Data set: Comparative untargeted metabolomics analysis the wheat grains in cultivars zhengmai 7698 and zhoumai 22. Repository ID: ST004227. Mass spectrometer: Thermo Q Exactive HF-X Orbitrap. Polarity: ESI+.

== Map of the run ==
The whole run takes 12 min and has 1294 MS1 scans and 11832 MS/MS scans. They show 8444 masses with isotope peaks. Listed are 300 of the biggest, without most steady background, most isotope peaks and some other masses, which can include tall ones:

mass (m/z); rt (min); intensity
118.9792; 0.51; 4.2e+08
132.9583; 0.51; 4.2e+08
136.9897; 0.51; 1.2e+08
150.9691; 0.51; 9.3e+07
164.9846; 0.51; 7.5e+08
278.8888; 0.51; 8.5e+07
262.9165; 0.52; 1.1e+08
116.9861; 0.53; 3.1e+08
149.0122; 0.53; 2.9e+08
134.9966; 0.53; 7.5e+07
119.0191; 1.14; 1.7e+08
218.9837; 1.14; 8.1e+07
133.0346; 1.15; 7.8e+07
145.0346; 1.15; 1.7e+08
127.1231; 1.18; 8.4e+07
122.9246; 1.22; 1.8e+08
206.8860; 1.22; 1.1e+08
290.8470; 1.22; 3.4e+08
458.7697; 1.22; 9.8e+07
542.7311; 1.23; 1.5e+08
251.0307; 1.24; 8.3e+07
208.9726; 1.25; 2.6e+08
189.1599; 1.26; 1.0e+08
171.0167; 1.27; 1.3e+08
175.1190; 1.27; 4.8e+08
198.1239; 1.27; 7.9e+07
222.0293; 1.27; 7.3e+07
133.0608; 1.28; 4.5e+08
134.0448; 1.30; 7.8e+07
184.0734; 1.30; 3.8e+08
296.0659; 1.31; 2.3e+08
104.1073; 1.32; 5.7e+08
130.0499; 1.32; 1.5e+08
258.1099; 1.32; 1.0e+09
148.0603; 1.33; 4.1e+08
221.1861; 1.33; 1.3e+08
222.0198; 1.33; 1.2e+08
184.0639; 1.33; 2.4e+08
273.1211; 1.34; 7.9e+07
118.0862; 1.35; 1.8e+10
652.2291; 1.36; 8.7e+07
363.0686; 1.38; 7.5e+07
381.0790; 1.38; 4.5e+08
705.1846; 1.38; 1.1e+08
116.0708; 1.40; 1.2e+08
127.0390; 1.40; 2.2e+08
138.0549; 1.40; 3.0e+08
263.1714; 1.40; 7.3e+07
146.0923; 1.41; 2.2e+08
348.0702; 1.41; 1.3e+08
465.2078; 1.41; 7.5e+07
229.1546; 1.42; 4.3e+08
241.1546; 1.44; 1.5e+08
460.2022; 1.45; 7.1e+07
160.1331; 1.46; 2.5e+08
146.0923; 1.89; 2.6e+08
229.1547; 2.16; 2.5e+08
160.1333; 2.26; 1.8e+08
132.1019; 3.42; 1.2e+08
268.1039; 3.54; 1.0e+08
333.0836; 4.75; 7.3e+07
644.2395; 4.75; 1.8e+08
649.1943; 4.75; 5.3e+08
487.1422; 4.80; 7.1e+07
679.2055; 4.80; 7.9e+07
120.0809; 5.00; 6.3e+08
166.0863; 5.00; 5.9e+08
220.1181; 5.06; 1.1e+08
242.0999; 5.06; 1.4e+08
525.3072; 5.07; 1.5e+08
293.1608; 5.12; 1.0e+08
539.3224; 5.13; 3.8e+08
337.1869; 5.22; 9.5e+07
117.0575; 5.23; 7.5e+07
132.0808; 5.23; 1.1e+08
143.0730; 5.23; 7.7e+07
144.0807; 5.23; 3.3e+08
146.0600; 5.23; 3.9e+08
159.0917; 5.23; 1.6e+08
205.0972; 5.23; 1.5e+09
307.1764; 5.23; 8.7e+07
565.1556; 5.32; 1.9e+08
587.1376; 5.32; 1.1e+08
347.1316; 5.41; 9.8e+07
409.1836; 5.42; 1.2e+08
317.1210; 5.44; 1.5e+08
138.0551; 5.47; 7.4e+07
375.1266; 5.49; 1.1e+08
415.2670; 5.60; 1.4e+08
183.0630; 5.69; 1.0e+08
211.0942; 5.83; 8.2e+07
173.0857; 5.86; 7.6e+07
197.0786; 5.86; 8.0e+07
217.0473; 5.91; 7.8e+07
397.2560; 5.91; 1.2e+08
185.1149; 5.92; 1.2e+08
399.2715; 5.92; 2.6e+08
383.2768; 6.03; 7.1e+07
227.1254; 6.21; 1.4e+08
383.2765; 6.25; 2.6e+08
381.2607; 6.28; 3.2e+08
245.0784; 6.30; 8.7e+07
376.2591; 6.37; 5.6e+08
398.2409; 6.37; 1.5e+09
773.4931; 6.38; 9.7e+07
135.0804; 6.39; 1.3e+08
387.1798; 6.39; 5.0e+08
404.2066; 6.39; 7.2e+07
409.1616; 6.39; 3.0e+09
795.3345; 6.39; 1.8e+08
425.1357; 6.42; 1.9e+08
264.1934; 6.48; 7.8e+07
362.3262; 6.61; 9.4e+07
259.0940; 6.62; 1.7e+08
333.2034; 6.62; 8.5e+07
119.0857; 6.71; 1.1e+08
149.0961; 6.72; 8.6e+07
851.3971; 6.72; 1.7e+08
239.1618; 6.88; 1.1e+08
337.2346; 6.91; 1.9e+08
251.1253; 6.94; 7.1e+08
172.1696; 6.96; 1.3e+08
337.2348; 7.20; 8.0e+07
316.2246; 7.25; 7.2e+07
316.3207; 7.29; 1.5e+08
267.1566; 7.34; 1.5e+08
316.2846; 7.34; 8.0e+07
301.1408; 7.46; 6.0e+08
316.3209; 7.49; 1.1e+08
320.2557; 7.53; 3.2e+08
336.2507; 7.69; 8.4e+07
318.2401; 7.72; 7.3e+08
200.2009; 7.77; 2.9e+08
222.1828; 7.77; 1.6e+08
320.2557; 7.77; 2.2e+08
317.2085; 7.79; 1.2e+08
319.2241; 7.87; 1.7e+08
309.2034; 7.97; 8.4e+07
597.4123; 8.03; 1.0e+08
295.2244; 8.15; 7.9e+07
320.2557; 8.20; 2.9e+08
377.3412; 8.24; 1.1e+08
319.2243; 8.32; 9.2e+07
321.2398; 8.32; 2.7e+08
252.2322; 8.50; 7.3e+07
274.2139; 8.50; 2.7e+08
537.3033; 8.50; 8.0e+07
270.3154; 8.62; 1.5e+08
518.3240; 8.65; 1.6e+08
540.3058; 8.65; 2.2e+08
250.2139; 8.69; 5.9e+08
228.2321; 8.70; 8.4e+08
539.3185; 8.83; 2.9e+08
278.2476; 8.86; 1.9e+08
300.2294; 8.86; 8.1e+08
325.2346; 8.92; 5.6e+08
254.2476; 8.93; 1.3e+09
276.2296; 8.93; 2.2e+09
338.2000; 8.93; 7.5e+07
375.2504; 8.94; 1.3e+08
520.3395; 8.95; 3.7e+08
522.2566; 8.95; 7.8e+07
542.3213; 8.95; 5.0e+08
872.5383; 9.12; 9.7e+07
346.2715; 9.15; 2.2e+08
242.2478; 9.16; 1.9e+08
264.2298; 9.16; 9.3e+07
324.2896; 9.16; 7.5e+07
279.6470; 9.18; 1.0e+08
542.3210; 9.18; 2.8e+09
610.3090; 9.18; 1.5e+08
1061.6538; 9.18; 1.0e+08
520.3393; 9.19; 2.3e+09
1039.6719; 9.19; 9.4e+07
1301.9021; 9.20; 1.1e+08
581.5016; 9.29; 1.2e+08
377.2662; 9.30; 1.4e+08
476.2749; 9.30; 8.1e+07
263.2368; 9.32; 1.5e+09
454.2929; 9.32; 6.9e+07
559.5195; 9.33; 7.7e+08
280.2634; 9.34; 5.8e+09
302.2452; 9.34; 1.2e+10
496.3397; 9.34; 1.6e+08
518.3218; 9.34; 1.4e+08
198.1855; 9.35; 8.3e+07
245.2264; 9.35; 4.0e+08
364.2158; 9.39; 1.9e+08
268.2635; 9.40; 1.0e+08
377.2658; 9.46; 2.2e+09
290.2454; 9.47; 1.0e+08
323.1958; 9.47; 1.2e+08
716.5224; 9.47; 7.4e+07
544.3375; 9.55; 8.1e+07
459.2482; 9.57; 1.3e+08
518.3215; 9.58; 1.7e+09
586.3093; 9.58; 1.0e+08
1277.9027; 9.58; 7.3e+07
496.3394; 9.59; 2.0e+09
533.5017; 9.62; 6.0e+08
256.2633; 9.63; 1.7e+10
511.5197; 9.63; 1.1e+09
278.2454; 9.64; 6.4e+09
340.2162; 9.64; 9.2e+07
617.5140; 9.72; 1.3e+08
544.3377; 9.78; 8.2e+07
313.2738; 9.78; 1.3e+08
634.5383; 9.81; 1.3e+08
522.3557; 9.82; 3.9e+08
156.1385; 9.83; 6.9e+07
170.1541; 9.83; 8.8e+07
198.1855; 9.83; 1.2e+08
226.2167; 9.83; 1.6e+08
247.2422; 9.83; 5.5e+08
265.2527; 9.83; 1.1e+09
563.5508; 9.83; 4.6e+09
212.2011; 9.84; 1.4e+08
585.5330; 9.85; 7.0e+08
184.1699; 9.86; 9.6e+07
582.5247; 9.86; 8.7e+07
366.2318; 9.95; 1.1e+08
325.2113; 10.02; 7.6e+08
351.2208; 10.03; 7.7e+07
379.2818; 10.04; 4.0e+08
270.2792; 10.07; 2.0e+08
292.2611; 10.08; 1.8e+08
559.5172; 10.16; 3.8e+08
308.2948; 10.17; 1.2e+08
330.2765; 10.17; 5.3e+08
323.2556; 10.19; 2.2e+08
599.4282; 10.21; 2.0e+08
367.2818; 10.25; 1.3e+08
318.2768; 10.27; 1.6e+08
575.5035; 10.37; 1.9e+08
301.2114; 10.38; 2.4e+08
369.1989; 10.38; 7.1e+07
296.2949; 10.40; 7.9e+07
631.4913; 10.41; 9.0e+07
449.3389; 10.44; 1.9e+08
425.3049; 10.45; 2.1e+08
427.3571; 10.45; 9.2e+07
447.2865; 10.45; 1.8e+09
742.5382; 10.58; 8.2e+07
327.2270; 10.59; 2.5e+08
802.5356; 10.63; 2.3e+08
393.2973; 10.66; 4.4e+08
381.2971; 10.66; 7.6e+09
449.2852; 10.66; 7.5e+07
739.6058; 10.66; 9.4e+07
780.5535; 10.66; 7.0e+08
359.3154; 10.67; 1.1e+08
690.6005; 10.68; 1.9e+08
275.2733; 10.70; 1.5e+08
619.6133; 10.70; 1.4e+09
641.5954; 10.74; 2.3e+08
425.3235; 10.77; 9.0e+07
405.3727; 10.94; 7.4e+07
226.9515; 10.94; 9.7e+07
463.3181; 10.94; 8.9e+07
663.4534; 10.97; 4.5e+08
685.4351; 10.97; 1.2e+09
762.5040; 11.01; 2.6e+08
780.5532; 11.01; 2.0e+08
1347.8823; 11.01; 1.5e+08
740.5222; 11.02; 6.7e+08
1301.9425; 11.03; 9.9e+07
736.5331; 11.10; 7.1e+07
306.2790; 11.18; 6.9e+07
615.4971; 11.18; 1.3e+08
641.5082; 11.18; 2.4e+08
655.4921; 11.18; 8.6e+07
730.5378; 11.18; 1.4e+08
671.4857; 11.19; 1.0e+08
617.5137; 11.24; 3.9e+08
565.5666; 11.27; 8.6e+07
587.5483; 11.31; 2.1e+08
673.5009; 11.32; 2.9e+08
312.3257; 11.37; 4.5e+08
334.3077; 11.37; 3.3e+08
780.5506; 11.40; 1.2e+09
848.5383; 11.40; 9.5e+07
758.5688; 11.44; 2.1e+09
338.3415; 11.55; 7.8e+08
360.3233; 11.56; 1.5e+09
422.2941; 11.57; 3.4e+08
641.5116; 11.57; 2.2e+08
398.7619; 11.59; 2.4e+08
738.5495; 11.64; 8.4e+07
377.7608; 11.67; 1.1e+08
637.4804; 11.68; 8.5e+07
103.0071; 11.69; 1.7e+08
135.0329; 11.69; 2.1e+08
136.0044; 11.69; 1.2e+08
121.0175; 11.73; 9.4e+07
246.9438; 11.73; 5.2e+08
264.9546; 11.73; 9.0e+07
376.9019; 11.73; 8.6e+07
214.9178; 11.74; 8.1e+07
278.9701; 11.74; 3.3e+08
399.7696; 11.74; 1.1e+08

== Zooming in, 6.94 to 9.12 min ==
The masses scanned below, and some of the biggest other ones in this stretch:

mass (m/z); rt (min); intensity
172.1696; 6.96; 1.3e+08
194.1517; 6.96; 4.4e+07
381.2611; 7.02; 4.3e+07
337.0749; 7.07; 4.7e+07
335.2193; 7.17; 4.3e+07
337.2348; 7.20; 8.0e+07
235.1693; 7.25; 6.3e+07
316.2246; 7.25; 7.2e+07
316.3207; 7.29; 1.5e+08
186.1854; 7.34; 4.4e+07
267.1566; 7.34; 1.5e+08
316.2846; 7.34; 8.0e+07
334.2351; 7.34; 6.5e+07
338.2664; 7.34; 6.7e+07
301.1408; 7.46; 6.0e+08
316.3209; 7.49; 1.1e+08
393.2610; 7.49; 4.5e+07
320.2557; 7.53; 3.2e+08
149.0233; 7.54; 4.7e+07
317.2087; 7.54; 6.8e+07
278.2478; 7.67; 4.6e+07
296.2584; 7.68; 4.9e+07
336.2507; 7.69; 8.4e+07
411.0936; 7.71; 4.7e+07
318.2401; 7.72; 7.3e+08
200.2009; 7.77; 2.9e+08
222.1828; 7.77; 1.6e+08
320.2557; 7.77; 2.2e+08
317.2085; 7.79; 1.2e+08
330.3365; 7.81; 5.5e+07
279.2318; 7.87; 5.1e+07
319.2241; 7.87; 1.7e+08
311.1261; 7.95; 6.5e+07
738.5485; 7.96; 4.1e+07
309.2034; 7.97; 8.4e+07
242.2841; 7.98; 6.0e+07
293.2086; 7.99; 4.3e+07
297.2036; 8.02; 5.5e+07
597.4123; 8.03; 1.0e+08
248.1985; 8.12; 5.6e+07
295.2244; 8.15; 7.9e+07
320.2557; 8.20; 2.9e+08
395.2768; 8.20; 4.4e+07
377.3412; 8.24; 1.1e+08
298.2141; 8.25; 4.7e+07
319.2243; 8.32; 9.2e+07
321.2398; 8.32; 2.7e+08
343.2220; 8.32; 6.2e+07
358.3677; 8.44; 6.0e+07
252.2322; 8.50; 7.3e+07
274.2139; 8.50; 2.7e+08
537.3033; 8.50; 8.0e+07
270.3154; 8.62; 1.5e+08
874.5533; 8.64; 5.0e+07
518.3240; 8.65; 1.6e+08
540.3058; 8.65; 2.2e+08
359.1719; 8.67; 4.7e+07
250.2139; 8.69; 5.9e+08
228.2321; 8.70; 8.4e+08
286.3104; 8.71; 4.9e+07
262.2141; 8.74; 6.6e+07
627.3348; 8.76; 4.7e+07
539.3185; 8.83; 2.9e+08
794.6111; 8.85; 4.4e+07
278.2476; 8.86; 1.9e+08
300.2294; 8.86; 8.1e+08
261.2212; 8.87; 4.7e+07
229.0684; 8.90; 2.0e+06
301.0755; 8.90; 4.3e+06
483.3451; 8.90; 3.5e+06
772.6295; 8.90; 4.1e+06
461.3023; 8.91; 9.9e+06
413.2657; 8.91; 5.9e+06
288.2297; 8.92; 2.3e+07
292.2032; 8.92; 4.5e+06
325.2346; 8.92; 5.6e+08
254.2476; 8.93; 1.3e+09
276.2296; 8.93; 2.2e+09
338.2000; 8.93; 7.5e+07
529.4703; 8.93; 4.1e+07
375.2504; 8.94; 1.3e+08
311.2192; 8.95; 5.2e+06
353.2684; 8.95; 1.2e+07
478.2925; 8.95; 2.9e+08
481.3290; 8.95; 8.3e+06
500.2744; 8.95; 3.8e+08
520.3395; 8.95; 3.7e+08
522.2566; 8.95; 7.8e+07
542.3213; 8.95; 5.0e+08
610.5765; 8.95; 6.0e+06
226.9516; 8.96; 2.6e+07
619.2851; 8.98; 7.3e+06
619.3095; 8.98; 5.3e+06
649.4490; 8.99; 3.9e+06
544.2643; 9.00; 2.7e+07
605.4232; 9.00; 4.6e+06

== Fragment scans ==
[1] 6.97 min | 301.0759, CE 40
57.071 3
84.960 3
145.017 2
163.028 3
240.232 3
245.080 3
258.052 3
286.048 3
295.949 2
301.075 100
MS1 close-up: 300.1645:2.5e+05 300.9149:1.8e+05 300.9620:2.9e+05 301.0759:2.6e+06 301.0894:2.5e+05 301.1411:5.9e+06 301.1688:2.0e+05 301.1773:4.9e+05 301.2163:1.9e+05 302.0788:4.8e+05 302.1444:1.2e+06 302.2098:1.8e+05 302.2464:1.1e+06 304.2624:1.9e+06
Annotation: Best ion formula, uncertain: C18H15NaOP+. Another ion of the same compound would help confirm this. The spectrum may be mixed.

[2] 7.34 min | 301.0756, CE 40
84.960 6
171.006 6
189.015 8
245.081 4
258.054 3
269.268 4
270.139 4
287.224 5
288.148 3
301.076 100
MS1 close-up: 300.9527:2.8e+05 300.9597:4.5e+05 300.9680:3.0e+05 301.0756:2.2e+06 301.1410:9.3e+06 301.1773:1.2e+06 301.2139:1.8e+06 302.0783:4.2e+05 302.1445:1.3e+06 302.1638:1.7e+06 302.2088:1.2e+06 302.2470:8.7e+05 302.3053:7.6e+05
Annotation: No formula scored well. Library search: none. The spectrum may be mixed.

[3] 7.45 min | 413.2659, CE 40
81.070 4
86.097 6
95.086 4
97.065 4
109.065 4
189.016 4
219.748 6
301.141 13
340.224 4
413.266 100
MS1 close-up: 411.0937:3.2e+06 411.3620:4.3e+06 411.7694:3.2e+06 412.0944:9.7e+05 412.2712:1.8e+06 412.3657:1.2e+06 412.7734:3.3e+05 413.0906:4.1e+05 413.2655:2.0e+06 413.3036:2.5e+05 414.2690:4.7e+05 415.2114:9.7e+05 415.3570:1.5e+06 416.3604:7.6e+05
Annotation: Fragments with one fitting formula: 109.065 C7H9O+, 97.065 C6H9O+, 95.086 C7H11+, 86.097 C5H12N+, 81.070 C6H9+. Often a marker: 86.097 (leucine or isoleucine immonium); isomers are possible. No formula scored well. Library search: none.

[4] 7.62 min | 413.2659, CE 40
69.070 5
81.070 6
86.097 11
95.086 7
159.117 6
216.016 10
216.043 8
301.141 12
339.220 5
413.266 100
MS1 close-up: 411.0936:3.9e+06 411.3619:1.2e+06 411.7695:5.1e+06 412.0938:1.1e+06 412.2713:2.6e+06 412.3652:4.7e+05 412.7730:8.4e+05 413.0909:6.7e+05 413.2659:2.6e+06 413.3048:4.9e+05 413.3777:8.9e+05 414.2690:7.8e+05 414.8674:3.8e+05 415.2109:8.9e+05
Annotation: Fragments with one fitting formula: 159.117 C12H15+, 95.086 C7H11+, 86.097 C5H12N+, 81.070 C6H9+, 69.070 C5H9+. Often a marker: 86.097 (leucine or isoleucine immonium); isomers are possible. No formula scored well. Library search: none. The spectrum may be mixed.

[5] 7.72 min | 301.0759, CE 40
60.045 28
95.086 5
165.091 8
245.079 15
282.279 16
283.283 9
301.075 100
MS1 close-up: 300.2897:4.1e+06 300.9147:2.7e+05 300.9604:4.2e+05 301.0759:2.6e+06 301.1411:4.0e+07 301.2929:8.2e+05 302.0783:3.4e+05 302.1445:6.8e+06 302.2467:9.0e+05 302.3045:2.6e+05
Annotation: Fragments with one fitting formula: 95.086 C7H11+, 60.045 C2H6NO+. No formula scored well. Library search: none. The spectrum may be mixed.

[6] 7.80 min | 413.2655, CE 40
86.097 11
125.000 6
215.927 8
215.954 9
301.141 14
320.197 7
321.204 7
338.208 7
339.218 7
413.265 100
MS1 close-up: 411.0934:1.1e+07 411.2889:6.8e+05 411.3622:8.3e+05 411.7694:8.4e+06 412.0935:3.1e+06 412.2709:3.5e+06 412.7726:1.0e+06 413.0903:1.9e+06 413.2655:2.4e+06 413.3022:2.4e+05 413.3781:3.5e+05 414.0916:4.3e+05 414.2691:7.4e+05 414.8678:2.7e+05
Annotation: Fragments with one fitting formula: 86.097 C5H12N+. Often a marker: 86.097 (leucine or isoleucine immonium); isomers are possible. No formula scored well. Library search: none. The spectrum may be mixed.

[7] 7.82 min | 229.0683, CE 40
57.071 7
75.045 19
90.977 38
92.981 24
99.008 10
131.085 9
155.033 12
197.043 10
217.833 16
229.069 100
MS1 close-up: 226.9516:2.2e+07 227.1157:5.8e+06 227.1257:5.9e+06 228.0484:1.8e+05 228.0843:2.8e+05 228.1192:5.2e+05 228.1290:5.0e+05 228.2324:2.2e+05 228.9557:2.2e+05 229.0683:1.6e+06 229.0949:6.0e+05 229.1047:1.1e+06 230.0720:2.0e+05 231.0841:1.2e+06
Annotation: Fragments with one fitting formula: 131.085 C10H11+, 75.045 C3H7O2+, 57.071 C4H9+. No formula scored well. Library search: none. The spectrum may be mixed.

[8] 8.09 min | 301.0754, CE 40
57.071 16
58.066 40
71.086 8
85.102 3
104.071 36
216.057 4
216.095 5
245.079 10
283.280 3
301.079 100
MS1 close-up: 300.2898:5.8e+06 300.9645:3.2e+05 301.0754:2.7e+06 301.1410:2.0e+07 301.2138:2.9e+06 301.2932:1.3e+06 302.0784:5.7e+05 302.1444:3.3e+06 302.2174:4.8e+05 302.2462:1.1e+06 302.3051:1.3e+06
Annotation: Best ion formula, uncertain: C18H15NaOP+. Another ion of the same compound would help confirm this. The spectrum may be mixed.

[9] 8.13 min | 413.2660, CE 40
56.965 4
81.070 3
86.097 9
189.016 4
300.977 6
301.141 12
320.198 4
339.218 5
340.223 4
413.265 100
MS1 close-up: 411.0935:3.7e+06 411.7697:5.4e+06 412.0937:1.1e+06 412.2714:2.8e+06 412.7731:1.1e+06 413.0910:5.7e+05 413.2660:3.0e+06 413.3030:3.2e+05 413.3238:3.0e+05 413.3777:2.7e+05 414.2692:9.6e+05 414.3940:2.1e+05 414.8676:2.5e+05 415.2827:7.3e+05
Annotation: Fragments with one fitting formula: 86.097 C5H12N+, 81.070 C6H9+. No formula scored well. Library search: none.

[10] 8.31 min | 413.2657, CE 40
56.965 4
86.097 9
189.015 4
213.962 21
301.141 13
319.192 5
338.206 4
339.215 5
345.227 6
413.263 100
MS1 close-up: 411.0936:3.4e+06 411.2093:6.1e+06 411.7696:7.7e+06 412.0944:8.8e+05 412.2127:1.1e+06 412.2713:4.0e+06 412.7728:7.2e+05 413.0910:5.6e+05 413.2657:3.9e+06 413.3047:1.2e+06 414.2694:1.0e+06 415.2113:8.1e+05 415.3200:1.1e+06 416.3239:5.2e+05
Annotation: Fragments with one fitting formula: 86.097 C5H12N+. Often a marker: 86.097 (leucine or isoleucine immonium); isomers are possible. No formula scored well. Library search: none.

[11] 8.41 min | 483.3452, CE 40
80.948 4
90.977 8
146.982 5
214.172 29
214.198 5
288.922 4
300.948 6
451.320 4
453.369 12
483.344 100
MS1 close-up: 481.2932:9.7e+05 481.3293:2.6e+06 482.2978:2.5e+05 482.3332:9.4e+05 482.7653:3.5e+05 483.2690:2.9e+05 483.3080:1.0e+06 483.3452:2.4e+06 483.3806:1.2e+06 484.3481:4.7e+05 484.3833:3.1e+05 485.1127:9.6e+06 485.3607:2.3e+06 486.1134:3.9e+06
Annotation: No formula scored well. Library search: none. The spectrum may be mixed.

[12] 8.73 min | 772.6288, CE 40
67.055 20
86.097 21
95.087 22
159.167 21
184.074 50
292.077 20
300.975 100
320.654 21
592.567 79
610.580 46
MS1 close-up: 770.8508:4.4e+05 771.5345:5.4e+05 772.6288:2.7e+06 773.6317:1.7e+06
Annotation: Mass differences fit C6H12O6 to 592.567. Fragments with one fitting formula: 86.097 C5H12N+. No formula scored well. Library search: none.

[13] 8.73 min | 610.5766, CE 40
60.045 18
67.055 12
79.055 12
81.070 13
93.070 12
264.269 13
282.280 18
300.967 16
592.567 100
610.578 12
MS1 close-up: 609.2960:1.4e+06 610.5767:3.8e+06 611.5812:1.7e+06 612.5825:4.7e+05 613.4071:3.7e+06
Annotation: Ion formula C38H76NO4+; adduct and structure open. Confidence 1.00.
Peaks:
- 60.045 C2H6NO+
- 67.055 C5H7+
- 79.055 C6H7+
- 81.070 C6H9+
- 93.070 C7H9+
- 264.269 C18H34N+
- 282.280 C18H36NO+
- 592.567 C38H74NO3+ (loss of H2O)
- 610.578 C38H76NO4+ (precursor)

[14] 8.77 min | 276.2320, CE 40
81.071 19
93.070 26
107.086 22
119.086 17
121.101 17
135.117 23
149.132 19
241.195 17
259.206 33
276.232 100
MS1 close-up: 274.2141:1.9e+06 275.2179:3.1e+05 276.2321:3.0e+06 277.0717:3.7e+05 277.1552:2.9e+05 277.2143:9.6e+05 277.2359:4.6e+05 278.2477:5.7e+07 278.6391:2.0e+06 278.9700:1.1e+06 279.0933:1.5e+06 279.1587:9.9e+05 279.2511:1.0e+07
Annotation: Ion formula C18H30NO+; adduct and structure open. Confidence 0.97.
Peaks:
- 81.071 C6H9+ (loss of C12H21NO)
- 93.070 C7H9+ (loss of C11H21NO)
- 107.086 C8H11+ (loss of C10H19NO)
- 119.086 C9H11+ (loss of C9H19NO)
- 121.101 C9H13+ (loss of C9H17NO)
- 135.117 C10H15+ (loss of C8H15NO)
- 149.132 C11H17+ (loss of C7H13NO)
- 241.195 C18H25+ (loss of H2O + NH3)
- 259.206 C18H27O+ (loss of NH3)
- 276.232 C18H30NO+ (precursor)

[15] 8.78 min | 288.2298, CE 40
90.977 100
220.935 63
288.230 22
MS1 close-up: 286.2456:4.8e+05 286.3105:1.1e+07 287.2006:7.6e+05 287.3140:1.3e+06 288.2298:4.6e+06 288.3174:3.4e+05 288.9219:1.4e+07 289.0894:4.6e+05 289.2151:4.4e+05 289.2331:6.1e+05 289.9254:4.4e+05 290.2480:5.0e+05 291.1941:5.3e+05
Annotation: Ion formula C17H31NNaO+; adduct and structure open. Another ion of the same compound would help confirm this. Some main peaks are unassigned, so the spectrum may be mixed. The spectrum may be mixed.

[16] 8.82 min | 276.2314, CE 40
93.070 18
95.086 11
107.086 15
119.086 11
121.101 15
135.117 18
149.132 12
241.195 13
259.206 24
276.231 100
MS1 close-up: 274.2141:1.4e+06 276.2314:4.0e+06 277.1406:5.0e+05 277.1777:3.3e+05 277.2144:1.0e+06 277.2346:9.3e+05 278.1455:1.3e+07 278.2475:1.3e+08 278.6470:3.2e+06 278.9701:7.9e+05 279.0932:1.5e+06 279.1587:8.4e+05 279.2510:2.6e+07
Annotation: Ion formula C18H30NO+; adduct and structure open. Confidence 0.97.
Peaks:
- 93.070 C7H9+ (loss of C11H21NO)
- 95.086 C7H11+ (loss of C11H19NO)
- 107.086 C8H11+ (loss of C10H19NO)
- 119.086 C9H11+ (loss of C9H19NO)
- 121.101 C9H13+ (loss of C9H17NO)
- 135.117 C10H15+ (loss of C8H15NO)
- 149.132 C11H17+ (loss of C7H13NO)
- 241.195 C18H25+ (loss of H2O + NH3)
- 259.206 C18H27O+ (loss of NH3)
- 276.231 C18H30NO+ (precursor)

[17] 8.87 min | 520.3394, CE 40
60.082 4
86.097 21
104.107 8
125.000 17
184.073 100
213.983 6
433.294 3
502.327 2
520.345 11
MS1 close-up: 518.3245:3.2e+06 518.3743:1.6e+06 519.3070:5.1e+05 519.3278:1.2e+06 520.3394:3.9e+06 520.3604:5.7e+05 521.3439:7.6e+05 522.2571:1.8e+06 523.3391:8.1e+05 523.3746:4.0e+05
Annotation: lysophosphatidylcholine; LPC 18:2; C26H50NO7P; [M+H]+. Double-bond position and branching are not determined.
Peaks:
- 86.097 C5H12N+
- 104.107 C5H14NO+
- 125.000 C2H6O4P+
- 184.073 C5H15NO4P+
- 520.345 C26H51NO7P+ (precursor)

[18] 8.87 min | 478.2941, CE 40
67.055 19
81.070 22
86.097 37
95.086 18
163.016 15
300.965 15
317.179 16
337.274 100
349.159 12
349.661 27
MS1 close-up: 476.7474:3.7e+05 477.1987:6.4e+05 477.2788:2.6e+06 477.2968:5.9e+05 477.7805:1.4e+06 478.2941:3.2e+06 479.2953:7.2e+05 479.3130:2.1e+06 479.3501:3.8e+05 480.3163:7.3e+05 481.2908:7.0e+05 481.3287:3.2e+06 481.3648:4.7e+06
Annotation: Ion formula C23H45NO7P+; adduct and structure open. Confidence 1.00. Class: Glycerophospholipids.
Peaks:
- 67.055 C5H7+
- 81.070 C6H9+
- 86.097 C5H12N+
- 95.086 C7H11+
- 163.016 C5H8O4P+
- 337.274 C21H37O3+ (loss of C2H8NO4P)

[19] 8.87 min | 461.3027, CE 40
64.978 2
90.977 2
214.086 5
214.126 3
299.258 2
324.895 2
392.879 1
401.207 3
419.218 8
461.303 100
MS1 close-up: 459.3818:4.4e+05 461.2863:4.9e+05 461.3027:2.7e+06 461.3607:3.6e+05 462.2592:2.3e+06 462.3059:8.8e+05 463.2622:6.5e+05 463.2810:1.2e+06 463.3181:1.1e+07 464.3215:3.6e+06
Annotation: No formula scored well. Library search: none.

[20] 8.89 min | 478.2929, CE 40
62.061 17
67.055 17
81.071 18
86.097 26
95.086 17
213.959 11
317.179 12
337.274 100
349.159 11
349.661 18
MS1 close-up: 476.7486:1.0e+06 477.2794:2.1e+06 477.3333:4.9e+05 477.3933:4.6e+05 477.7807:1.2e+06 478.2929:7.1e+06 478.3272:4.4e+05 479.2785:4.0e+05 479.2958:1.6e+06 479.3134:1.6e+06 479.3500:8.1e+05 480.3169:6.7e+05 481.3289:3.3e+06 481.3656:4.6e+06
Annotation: LPE 18:2, C23H44NO7P, [M+H]+; lysophosphatidylethanolamine by its class-specific fragments.
Peaks:
- 62.061 C2H8NO+
- 67.055 C5H7+
- 81.071 C6H9+
- 95.086 C7H11+
- 337.274 C21H37O3+ (loss of C2H8NO4P)

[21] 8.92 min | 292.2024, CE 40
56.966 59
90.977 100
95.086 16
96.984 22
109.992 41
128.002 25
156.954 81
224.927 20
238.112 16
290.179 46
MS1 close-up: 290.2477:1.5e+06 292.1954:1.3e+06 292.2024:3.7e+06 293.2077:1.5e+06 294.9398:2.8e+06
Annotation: Fragments with one fitting formula: 95.086 C7H11+. No formula scored well. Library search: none.

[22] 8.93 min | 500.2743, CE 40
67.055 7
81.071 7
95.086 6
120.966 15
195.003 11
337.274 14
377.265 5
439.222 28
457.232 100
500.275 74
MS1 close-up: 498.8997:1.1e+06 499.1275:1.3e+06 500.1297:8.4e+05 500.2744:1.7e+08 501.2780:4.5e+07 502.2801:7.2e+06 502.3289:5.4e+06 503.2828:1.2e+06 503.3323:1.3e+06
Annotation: Elutes with scan 20, and together they fit one molecule, C23H44NO7P, as [M+H]+ there and [M+Na]+ here. A weak lead: LPE 18:2, C23H44NO7P, [M+Na]+. Confidence 0.53.
Peaks:
- 67.055 C5H7+
- 81.071 C6H9+
- 95.086 C7H11+
- 195.003 C3H9NaO6P+
- 337.274 C21H37O3+ (loss of C2H7NNaO4P)
- 439.222 C21H37NaO6P+ (loss of C2H7NO)
- 457.232 C21H39NaO7P+ (loss of C2H5N)
- 500.275 C23H44NNaO7P+ (precursor)

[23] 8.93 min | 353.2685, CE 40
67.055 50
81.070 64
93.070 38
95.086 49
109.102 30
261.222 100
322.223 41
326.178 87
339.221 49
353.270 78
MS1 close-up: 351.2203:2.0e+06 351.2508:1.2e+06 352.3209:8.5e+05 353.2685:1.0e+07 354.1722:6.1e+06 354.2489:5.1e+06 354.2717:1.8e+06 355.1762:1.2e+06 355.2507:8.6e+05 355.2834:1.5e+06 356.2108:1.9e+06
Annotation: A weak lead: MG 18:3, C21H36O4, [M+H]+. Confidence 0.54.
Peaks:
- 67.055 C5H7+
- 81.070 C6H9+
- 93.070 C7H9+
- 95.086 C7H11+
- 109.102 C8H13+
- 261.222 C18H29O+ (loss of C3H8O3)
- 353.270 C21H37O4+ (precursor)

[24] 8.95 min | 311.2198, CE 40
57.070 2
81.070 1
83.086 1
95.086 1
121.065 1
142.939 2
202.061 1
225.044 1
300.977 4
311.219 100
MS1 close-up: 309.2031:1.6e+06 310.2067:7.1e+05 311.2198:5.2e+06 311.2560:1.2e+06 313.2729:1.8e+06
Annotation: Fragments with one fitting formula: 95.086 C7H11+, 83.086 C6H11+, 81.070 C6H9+, 57.070 C4H9+. No formula scored well. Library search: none.

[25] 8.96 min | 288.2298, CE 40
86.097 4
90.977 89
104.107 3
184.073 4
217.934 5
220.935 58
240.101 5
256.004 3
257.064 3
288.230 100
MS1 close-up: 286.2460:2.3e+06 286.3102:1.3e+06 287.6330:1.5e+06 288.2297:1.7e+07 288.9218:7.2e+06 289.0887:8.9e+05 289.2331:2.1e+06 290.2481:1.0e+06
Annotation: Ion formula C17H31NNaO+; adduct and structure open. Another ion of the same compound would help confirm this. Some main peaks are unassigned, so the spectrum may be mixed.

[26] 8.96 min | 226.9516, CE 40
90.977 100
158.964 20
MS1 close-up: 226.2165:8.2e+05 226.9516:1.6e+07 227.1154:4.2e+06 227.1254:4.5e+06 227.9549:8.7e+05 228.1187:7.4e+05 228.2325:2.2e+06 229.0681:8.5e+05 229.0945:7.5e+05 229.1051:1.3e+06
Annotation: Reads as salt cluster ion. This scan alone may not settle the call. Confidence 0.95.

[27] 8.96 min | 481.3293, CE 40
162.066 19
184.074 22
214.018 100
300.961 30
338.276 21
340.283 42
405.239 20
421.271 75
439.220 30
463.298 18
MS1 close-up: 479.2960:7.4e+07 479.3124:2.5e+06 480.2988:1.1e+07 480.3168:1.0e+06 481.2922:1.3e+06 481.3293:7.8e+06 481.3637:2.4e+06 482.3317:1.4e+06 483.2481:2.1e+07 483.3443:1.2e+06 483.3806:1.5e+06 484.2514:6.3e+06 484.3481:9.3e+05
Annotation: No formula scored well. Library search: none.

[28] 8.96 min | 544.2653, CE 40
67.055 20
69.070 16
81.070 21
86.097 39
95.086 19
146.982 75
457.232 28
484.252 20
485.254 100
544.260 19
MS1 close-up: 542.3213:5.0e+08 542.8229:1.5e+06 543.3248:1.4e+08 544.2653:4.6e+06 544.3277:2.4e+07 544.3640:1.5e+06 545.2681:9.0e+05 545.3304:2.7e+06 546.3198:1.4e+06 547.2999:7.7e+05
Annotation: A weak lead: LPS 18:2, C24H44NO9P, [M+Na]+. Confidence 0.67. The spectrum may be mixed.
Peaks:
- 67.055 C5H7+
- 69.070 C5H9+
- 81.070 C6H9+
- 86.097 C5H12N+
- 95.086 C7H11+
- 146.982 C2H5NaO4P+

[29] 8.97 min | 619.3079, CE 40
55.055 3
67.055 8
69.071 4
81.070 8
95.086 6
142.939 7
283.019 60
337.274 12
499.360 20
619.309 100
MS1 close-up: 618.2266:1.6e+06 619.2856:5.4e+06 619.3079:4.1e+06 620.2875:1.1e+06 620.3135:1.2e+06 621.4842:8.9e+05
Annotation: Fragments with one fitting formula: 95.086 C7H11+, 81.070 C6H9+, 69.071 C5H9+, 67.055 C5H7+, 55.055 C4H7+. No formula scored well. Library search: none. The spectrum may be mixed.

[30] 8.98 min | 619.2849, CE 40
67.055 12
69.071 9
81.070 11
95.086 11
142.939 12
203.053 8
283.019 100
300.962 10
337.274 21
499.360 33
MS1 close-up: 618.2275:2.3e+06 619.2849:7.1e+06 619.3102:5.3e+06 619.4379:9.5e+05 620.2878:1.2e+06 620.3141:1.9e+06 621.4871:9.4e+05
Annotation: A weak lead: LPI 18:2, C27H49O12P, [M+Na]+. Confidence 0.53.
Peaks:
- 67.055 C5H7+
- 69.071 C5H9+
- 81.070 C6H9+
- 95.086 C7H11+
- 203.053 C6H12NaO6+
- 283.019 C6H13NaO9P+

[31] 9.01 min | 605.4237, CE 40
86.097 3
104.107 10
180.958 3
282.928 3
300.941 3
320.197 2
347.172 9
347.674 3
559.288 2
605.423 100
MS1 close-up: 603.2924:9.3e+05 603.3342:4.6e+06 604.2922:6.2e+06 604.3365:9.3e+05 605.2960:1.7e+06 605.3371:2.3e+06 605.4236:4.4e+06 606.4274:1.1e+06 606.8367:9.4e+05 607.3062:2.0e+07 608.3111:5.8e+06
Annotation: Fragments with one fitting formula: 104.107 C5H14NO+, 86.097 C5H12N+. Often a marker: 104.107 (choline), 86.097 (leucine or isoleucine immonium); isomers are possible. No formula scored well. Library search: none.

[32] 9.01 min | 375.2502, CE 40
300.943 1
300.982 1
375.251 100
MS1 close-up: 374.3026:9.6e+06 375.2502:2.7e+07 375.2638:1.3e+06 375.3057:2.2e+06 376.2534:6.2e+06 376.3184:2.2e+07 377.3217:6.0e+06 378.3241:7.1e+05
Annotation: Comes out with scan 23, and together they fit one molecule, C21H36O4, as [M+H]+ there and [M+Na]+ here. The ion is then C21H36NaO4+.

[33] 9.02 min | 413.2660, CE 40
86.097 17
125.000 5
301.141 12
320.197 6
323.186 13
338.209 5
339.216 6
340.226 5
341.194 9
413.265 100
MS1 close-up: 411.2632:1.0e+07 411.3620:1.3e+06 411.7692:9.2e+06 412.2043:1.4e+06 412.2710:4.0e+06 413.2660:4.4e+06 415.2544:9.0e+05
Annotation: Fragments with one fitting formula: 86.097 C5H12N+. No formula scored well. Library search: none.

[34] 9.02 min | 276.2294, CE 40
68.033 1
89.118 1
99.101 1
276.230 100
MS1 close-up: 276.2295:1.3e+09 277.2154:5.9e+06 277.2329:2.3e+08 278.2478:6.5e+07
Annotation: Ion formula C16H31NNaO+; adduct and structure open. Another ion of the same compound would help confirm this.

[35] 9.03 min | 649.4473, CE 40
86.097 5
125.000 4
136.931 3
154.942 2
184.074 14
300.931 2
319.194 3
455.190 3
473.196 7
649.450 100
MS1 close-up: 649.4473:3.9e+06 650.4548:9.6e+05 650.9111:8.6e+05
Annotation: Fragments with one fitting formula: 86.097 C5H12N+. No formula scored well. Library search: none.

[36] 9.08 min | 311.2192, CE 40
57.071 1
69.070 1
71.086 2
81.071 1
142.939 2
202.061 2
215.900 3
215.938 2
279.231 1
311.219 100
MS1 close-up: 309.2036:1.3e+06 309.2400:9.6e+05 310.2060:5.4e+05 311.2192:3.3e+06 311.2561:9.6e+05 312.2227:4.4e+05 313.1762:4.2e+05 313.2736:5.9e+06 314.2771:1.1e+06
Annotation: Best ion formula, uncertain: C16H32NaO4+. This spectrum alone may not be enough to confirm it.

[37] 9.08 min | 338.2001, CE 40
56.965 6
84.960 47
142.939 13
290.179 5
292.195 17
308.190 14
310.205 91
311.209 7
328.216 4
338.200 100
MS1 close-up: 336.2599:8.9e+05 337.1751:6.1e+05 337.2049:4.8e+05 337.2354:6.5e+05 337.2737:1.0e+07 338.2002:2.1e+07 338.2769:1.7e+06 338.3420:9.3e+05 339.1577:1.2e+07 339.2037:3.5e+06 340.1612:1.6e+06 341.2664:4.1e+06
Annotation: Mass differences fit CO to 310.205, CH2O to 308.190, CH2O2 to 292.195. No formula scored well. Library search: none.

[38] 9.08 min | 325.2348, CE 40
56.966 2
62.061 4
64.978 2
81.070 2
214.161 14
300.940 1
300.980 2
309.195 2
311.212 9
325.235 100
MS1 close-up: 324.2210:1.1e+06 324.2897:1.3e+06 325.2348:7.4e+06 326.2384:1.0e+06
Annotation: Ion formula C17H34NaO4+; adduct and structure open. Another ion of the same compound would help confirm this.

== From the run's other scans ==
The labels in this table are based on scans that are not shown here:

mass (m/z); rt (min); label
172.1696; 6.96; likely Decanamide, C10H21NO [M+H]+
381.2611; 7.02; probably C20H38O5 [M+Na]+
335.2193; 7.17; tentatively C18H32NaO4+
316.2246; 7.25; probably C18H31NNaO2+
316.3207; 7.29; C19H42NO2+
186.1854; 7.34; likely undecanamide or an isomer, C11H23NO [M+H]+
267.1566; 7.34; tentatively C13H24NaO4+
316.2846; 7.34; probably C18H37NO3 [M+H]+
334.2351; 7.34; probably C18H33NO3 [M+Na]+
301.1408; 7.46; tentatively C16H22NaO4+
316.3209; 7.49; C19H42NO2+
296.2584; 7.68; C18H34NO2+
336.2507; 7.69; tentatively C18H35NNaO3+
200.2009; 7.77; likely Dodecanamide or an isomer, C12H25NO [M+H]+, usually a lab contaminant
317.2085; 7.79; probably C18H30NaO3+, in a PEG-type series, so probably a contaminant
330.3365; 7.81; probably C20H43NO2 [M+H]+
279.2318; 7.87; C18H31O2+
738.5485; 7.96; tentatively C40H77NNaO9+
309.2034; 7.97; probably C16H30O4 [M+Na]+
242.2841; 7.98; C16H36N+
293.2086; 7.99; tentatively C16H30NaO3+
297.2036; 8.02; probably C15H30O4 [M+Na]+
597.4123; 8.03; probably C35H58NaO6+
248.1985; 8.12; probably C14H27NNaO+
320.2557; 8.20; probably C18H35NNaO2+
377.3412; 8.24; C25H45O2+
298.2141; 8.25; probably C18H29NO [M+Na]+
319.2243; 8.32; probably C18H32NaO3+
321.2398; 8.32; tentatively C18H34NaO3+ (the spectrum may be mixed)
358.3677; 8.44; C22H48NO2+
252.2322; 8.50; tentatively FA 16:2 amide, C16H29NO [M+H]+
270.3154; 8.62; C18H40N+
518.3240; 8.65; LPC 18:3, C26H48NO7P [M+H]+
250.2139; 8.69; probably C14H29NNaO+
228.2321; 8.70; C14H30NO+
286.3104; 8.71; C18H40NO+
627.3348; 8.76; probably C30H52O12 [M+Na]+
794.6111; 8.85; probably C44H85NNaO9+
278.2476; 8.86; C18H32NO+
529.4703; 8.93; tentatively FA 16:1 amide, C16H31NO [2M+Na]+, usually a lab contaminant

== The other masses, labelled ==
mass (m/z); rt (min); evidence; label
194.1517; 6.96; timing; probably [M+Na]+ of the molecule that gives 172.1696 (likely Decanamide)
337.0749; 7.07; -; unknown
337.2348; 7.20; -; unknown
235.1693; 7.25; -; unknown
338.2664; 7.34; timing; probably [M+Na]+ of the molecule that gives 316.2846 (C18H37NO3)
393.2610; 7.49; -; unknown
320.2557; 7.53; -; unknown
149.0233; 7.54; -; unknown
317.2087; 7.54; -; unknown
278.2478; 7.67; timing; probably [M+H-H2O]+ of the molecule that gives 296.2584 (C18H33NO2)
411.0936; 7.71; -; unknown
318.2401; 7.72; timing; probably [M+Na]+ of the molecule that gives 296.2584 (C18H33NO2)
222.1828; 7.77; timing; probably [M+Na]+ of the molecule that gives 200.2009 (likely Dodecanamide or an isomer), usually a lab contaminant
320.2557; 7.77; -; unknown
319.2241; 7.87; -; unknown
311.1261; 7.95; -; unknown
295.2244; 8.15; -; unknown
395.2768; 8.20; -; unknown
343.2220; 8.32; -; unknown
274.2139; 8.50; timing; probably [M+Na]+ of the molecule that gives 252.2322 (tentatively FA 16:2 amide)
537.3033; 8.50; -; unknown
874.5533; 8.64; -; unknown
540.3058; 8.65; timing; probably [M+Na]+ of the molecule that gives 518.3240 (LPC 18:3)
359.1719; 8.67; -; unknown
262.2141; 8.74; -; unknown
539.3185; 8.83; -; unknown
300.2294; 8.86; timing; probably [M+Na]+ of the molecule that gives 278.2476 (C18H31NO)
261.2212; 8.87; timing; probably [M+H-NH3]+ of the molecule that gives 278.2476 (C18H31NO)
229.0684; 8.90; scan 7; unknown
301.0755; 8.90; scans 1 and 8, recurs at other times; tentatively C18H15NaOP+ (the spectrum may be mixed) (perhaps background, or a peak's tail)
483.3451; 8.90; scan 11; unknown
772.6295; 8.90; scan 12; unknown
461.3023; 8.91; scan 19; unknown
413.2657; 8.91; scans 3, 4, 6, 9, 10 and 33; unknown
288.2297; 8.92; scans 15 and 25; probably C17H31NNaO+ (the spectrum may be mixed)
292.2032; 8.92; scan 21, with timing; probably [M+K]+ of the molecule that gives 529.4703 (tentatively FA 16:1 amide), usually a lab contaminant
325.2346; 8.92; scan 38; probably C17H34NaO4+
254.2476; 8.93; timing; probably [M+H]+ of the molecule that gives 529.4703 (tentatively FA 16:1 amide), usually a lab contaminant
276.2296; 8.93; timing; probably [M+Na]+ of the molecule that gives 529.4703 (tentatively FA 16:1 amide), usually a lab contaminant
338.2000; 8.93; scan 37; unknown
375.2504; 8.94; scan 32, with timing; probably [M+Na]+ of the molecule that gives 353.2684 (tentatively MG 18:3)
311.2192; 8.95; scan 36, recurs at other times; tentatively C16H32NaO4+ (perhaps background, or a peak's tail)
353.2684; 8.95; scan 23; tentatively MG 18:3, C21H36O4 [M+H]+
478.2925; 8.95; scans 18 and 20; LPE 18:2, C23H44NO7P [M+H]+
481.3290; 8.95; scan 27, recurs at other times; unknown (perhaps background, or a peak's tail)
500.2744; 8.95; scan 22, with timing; probably [M+Na]+ of the molecule that gives 478.2925 (LPE 18:2)
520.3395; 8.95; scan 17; LPC 18:2, C26H50NO7P [M+H]+
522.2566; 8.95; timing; probably [M+2Na-H]+ of the molecule that gives 478.2925 (LPE 18:2)
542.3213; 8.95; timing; probably [M+Na]+ of the molecule that gives 520.3395 (LPC 18:2)
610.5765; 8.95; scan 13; C38H76NO4+
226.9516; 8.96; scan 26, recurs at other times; probably a salt cluster ion (perhaps background, or a peak's tail)
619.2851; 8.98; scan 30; tentatively LPI 18:2, C27H49O12P [M+Na]+
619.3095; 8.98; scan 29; unknown
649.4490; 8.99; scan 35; unknown
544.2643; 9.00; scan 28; tentatively LPS 18:2, C24H44NO9P [M+Na]+ (the spectrum may be mixed)
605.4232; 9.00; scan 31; unknown

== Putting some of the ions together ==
- At 6.96 min, 2 masses probably come from one molecule, likely Decanamide (C10H21NO): 172.1696 [M+H]+ and 194.1517 [M+Na]+.
- At 7.34 min, 2 masses probably come from one molecule, C18H37NO3: 316.2846 [M+H]+ and 338.2664 [M+Na]+.
- At 7.68 min, 3 masses probably come from one molecule, C18H33NO2: 296.2584 [M+H]+, 318.2401 [M+Na]+ and 278.2478 [M+H-H2O]+.
- At 7.77 min, 2 masses probably come from one molecule, likely Dodecanamide or an isomer (C12H25NO), usually a lab contaminant: 200.2009 [M+H]+ and 222.1828 [M+Na]+.
- At 8.50 min, 2 masses probably come from one molecule, tentatively FA 16:2 amide (C16H29NO): 252.2322 [M+H]+ and 274.2139 [M+Na]+.
- At 8.65 min, 2 masses probably come from one molecule, LPC 18:3 (C26H48NO7P): 518.3240 [M+H]+ and 540.3058 [M+Na]+.
- At 8.86 min, 3 masses probably come from one molecule, C18H31NO: 278.2476 [M+H]+, 300.2294 [M+Na]+ and 261.2212 [M+H-NH3]+.
- At 8.93 min, 4 masses probably come from one molecule, tentatively FA 16:1 amide (C16H31NO), usually a lab contaminant: 529.4703 [2M+Na]+, 254.2476 [M+H]+, 276.2296 [M+Na]+ and 292.2032 [M+K]+.
- At 8.95 min, 2 masses probably come from one molecule, LPC 18:2 (C26H50NO7P): 520.3395 [M+H]+ and 542.3213 [M+Na]+.
- At 8.95 min, 3 masses probably come from one molecule, LPE 18:2 (C23H44NO7P): 478.2925 [M+H]+, 500.2744 [M+Na]+ and 522.2566 [M+2Na-H]+.
- At 8.95 min, 2 masses probably come from one molecule, tentatively MG 18:3 (C21H36O4): 353.2684 [M+H]+ and 375.2504 [M+Na]+.